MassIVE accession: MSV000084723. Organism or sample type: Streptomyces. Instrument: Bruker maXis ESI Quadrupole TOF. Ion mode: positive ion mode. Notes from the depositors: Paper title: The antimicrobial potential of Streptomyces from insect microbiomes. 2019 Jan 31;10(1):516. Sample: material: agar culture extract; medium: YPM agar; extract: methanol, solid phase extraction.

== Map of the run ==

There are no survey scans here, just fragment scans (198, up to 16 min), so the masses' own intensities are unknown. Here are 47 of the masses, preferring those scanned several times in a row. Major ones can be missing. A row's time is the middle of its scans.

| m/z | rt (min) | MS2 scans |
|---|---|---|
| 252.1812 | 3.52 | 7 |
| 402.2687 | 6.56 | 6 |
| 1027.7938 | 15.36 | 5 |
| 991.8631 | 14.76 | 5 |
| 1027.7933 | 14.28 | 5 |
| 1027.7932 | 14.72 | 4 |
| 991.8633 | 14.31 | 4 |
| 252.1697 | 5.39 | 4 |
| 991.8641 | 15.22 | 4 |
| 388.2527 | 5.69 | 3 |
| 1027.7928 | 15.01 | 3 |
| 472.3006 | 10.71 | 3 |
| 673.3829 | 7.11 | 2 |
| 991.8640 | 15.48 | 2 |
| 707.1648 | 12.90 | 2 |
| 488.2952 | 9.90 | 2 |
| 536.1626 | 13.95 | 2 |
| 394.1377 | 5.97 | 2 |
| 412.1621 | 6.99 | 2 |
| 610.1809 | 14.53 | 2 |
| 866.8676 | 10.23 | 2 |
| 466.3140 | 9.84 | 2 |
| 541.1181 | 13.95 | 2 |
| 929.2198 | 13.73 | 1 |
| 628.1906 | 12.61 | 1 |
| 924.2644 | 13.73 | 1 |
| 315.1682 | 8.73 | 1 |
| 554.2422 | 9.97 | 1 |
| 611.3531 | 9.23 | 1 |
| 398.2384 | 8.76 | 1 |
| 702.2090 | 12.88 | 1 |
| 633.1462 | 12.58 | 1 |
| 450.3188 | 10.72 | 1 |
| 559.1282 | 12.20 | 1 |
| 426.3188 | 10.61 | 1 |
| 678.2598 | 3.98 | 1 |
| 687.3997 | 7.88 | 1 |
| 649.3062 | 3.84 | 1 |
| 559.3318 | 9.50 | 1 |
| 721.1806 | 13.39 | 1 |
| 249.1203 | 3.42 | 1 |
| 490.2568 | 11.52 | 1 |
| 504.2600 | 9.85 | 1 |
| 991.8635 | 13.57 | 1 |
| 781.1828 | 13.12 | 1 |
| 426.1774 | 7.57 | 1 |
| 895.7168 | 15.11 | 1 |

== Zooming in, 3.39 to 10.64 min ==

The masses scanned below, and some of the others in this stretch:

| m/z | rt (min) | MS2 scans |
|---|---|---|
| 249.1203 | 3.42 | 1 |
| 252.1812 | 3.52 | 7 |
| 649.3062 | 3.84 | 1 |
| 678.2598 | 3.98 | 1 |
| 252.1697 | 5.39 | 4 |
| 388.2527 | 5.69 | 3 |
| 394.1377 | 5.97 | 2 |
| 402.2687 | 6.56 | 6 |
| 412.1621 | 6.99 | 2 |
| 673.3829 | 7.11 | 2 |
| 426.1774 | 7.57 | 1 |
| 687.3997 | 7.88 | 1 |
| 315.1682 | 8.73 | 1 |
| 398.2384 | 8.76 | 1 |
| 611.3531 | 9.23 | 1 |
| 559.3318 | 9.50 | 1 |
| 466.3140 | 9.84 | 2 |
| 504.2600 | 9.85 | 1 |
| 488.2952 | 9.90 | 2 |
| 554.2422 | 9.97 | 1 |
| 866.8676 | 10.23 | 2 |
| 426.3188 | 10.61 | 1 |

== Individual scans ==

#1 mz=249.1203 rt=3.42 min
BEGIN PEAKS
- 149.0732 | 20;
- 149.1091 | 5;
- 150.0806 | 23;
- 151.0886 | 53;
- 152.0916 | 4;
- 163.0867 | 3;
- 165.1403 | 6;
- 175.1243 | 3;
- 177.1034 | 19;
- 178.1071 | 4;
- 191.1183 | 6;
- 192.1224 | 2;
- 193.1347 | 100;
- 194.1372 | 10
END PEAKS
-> Small ions: 165.1403 C10H17N2+. Candidate ion formulas, none certain: C13H17N2O3+ 0.16. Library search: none.

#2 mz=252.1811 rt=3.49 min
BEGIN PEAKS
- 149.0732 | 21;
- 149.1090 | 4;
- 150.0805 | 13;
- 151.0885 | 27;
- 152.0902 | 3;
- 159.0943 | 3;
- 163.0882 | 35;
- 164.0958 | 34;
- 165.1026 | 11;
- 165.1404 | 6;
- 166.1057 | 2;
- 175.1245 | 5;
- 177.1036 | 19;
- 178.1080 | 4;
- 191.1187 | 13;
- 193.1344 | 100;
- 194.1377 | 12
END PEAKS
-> Likely formula C12H21N5O ([M+H]+, ion C12H22N5O+). Confidence 0.98. Likely class: Diazines.
Ranked candidates for C12H21N5O [M+H]+:
CC(C)C1C(=O)C(CCCNC(=N)N)=NC=C1N: 0.21
CCC(C)c1ncc(CCCNC(=N)N)[nH]c1=O (in silico): 0.09
Arglecin, CC(C)Cc1ncc(CCCNC(=N)N)[nH]c1=O: 0.07
other: 0.63
Peaks:
m/z 149.0732 C8H9N2O+
m/z 151.0885 C8H11N2O+
m/z 163.0882 C9H11N2O+ (C3H11N3 lost)
m/z 165.1026 C9H13N2O+ (C3H9N3 lost)
m/z 165.1404 C10H17N2+ (C2H5N3O lost)
m/z 175.1245 C11H15N2+ (CH7N3O lost)
m/z 177.1036 C10H13N2O+ (C2H9N3 lost)
m/z 191.1187 C11H15N2O+ (CH7N3 lost)
m/z 193.1344 C11H17N2O+ (CH5N3 lost)

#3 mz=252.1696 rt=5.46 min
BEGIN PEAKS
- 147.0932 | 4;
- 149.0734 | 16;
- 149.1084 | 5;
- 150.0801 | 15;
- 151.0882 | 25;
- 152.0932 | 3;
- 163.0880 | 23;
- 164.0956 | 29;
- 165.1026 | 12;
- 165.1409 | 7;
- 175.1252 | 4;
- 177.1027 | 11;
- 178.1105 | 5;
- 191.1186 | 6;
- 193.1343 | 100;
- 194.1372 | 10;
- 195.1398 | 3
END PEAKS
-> Candidate ion formulas, none certain: C13H22N3O2+ 0.65. The first would be C13H21N3O2 as [M+H]+. Under C13H22N3O2+: peaks explained: 193.1343 C11H17N2O+, 191.1186 C11H15N2O+, 177.1027 C10H13N2O+, 175.1252 C11H15N2+, 165.1409 C10H17N2+, 165.1026 C9H13N2O+, 163.0880 C9H11N2O+, 151.0882 C8H11N2O+, 149.1084 C9H13N2+, 147.0932 C9H11N2+. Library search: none.

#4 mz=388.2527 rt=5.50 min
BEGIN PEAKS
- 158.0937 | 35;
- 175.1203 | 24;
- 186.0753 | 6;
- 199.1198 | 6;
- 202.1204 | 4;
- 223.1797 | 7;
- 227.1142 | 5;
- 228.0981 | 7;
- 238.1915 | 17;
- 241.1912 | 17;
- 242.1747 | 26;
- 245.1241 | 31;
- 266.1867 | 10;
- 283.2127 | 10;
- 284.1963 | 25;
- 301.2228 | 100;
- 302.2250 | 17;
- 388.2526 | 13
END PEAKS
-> Likely formula C17H33N5O5 ([M+H]+, ion C17H34N5O5+). Confidence 0.94. Likely class: Carboxylic acids and derivatives.
Ranked candidates for C17H33N5O5 [M+H]+:
CCCCCCCC(=O)NC(CCCNC(=N)N)C(=O)NC(CO)C(=O)O (in silico): 0.21
other: 0.79
Peaks:
m/z 158.0937 C6H12N3O2+
m/z 175.1203 C6H15N4O2+
m/z 199.1198 C8H15N4O2+
m/z 202.1204 C8H16N3O3+
m/z 227.1142 C9H15N4O3+
m/z 228.0981 C9H14N3O4+
m/z 238.1915 C13H24N3O+
m/z 241.1912 C13H25N2O2+
m/z 242.1747 C13H24NO3+
m/z 245.1241 C9H17N4O4+
m/z 266.1867 C14H24N3O2+
m/z 283.2127 C14H27N4O2+
m/z 301.2228 C14H29N4O3+ (C3H5NO2 lost)
m/z 388.2526 precursor

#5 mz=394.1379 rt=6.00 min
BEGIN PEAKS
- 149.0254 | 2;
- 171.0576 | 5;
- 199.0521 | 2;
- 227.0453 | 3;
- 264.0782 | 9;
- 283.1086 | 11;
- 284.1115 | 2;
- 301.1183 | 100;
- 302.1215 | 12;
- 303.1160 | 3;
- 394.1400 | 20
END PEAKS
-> Candidate ion formulas, none certain: C21H20N3O5+ 0.28; C19H19F3N3O3+ 0.24. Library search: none.

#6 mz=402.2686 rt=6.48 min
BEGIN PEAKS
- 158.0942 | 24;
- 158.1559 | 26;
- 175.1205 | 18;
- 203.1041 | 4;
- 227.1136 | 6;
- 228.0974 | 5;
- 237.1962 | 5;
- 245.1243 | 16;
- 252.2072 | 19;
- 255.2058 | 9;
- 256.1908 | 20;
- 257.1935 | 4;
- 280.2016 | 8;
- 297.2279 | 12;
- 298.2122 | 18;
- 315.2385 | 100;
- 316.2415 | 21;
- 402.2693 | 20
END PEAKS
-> No formula scored well. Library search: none.

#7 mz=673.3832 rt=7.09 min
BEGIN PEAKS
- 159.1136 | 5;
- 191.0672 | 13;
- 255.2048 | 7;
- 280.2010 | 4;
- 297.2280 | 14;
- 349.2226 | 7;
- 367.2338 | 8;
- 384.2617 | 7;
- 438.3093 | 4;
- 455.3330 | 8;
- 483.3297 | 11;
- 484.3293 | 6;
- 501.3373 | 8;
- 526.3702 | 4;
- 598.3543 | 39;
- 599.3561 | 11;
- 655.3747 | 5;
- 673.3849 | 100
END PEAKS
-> Mass differences fit H2O to 655.3747, C2H5NO2 to 598.3543. Candidate ion formulas, none certain: C40H53N2O7+ 0.15; C33H58N2O10P+ 0.10. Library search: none.

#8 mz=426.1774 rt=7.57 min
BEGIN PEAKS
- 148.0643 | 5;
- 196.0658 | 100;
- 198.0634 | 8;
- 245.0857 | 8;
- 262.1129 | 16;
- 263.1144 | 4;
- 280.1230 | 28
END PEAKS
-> Likely formula C18H27N5O5S ([M+H]+, ion C18H28N5O5S+). Confidence 0.80.
Peaks:
m/z 198.0634 C6H8N5O3+
m/z 280.1230 C12H18N5OS+

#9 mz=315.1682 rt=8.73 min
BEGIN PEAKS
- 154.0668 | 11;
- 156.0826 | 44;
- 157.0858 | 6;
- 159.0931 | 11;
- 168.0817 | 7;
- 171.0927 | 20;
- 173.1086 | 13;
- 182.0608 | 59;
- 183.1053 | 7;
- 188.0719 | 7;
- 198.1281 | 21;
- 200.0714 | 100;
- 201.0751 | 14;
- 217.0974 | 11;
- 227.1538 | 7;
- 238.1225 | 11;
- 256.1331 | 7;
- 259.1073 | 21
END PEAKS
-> Mass differences fit C4H8 to 259.1073. Candidate ion formulas, none certain: C18H23N2O3+ 0.54. The first would be C18H22N2O3 as [M+H]+. Under C18H23N2O3+: fragment formulas: 259.1073 C14H15N2O3+, 256.1331 C16H18NO2+, 238.1225 C16H16NO+, 227.1538 C15H19N2+, 217.0974 C12H13N2O2+, 200.0714 C12H10NO2+, 198.1281 C14H16N+, 188.0719 C11H10NO2+, 182.0608 C12H8NO+, 173.1086 C11H13N2+, 171.0927 C11H11N2+, 168.0817 C12H10N+, 159.0931 C10H11N2+, 156.0826 C11H10N+, 154.0668 C11H8N+. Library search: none.

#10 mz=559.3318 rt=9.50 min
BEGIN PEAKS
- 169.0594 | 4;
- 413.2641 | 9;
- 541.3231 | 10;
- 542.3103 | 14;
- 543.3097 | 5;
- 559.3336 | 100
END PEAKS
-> Likely formula C29H48N2O7 ([M+Na]+, ion C29H48N2NaO7+). Confidence 0.82. Likely class: Steroids and steroid derivatives.
Ranked candidates for C29H48N2O7 [M+Na]+:
Gln-CA, CC(CCC(=O)NC(CCC(N)=O)C(=O)O)C1CCC2C3C(O)CC4CC(O)CCC4(C)C3CC(O)C12C: 0.23
CC(CCC(=O)NC(CCC(N)=O)C(=O)O)C1CCC2C3CC(O)C4CC(O)CCC4(C)C3CC(O)C12C (in silico): 0.04
other: 0.73
Peaks:
m/z 541.3231 C29H46N2NaO6+ (H2O lost)
m/z 542.3103 C29H45NNaO7+ (NH3 lost)
m/z 543.3097 C28H44N2NaO7+ (CH4 lost)
m/z 559.3336 precursor

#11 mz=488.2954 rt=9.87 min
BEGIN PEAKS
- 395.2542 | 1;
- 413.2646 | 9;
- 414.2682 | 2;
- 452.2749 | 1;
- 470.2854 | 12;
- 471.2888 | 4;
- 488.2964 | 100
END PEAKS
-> Likely glycocholic acid, CC(CCC(=O)NCC(=O)O)C1CCC2C3C(O)CC4CC(O)CCC4(C)C3CC(O)C12C or a close isomer (C26H43NO6, [M+Na]+). Confidence 0.81.
Ranked candidates for C26H43NO6 [M+Na]+:
glycocholic acid, CC(CCC(=O)NCC(=O)O)C1CCC2C3C(O)CC4CC(O)CCC4(C)C3CC(O)C12C: 0.39
CC(CCC(=O)NCC(=O)O)C1CCC2C3CC(O)C4CC(O)CCC4(C)C3CC(O)C12C: 0.11
CC(CCC(=O)NCC(=O)O)C1CCC2C3(O)CCC4CC(O)CCC4(C)C3CC(O)C12C: 0.05
other: 0.45
Peaks:
m/z 395.2542 C24H36NaO3+ (C2H7NO3 lost)
m/z 413.2646 C24H38NaO4+ (C2H5NO2 lost)
m/z 470.2854 C26H41NNaO5+ (H2O lost)
m/z 488.2964 precursor

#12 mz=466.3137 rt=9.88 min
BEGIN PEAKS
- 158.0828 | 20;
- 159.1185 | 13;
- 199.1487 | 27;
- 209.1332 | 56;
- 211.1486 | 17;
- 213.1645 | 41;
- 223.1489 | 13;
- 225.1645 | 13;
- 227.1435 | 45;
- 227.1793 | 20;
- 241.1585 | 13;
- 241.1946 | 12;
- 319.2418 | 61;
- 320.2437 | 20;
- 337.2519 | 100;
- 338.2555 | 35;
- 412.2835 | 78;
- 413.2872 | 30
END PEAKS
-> Appears at about the same time as scan 11, and the two masses fit one molecule, C26H43NO6, as [M+Na]+ there and [M+H]+ here. Tentative: glycocholic acid (C26H43NO6, [M+H]+), CC(CCC(=O)NCC(=O)O)C1CCC2C3C(O)CC4CC(O)CCC4(C)C3CC(O)C12C, or a close isomer. Belongs to Lipids and lipid-like molecules / Steroids and steroid derivatives.
Peaks:
m/z 158.0828 C7H12NO3+
m/z 159.1185 C12H15+
m/z 199.1487 C15H19+
m/z 209.1332 C16H17+
m/z 211.1486 C16H19+
m/z 213.1645 C16H21+
m/z 223.1489 C17H19+
m/z 225.1645 C17H21+
m/z 227.1435 C16H19O+
m/z 227.1793 C17H23+
m/z 241.1585 C17H21O+
m/z 241.1946 C18H25+
m/z 319.2418 C24H31+
m/z 337.2519 C24H33O+
m/z 412.2835 C26H38NO3+ (3 H2O lost)

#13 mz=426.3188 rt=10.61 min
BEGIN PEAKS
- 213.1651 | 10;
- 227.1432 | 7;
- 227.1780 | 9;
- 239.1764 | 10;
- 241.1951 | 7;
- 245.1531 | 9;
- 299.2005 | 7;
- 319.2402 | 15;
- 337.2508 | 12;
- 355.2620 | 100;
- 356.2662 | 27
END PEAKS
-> Neutral formula C24H40O5 ([M+NH4]+); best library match cholic acid, SMILES C1CC(O)CC2CC(O)C3C(CC(O)C4(C)C(C(C)CCC(=O)O)CCC34)C12C. (Lipids and lipid-like molecules > Steroids and steroid derivatives).
Peaks:
m/z 213.1651 C16H21+
m/z 337.2508 C24H33O+
m/z 355.2620 C24H35O2+

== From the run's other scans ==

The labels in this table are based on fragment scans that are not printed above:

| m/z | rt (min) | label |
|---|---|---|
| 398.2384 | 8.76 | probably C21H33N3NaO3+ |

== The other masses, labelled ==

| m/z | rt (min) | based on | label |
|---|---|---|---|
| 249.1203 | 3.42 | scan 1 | not assigned |
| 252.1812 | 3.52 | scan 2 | probably C12H21N5O [M+H]+ |
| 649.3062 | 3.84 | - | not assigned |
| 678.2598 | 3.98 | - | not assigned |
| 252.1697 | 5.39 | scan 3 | not assigned |
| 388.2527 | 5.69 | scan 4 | probably C17H33N5O5 [M+H]+ |
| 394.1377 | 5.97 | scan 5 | not assigned |
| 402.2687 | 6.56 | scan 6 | not assigned |
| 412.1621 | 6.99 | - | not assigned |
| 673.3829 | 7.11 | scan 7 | not assigned |
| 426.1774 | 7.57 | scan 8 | probably C18H27N5O5S [M+H]+ |
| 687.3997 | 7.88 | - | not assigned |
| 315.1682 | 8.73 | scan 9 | not assigned |
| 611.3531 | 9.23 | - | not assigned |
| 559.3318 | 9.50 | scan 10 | probably C29H48N2O7 [M+Na]+ |
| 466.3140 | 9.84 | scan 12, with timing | probably [M+H]+ of the molecule that gives 488.2952 (likely glycocholic acid or an isomer) |
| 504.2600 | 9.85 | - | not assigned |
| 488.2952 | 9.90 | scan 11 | likely glycocholic acid or an isomer, C26H43NO6 [M+Na]+ |
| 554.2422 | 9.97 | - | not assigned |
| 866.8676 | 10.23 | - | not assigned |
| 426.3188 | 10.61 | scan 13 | putatively cholic acid, C24H40O5 [M+NH4]+ |

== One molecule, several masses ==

- At 9.90 min, 2 masses probably come from one molecule, likely glycocholic acid or an isomer (C26H43NO6): 488.2952 [M+Na]+ and 466.3140 [M+H]+.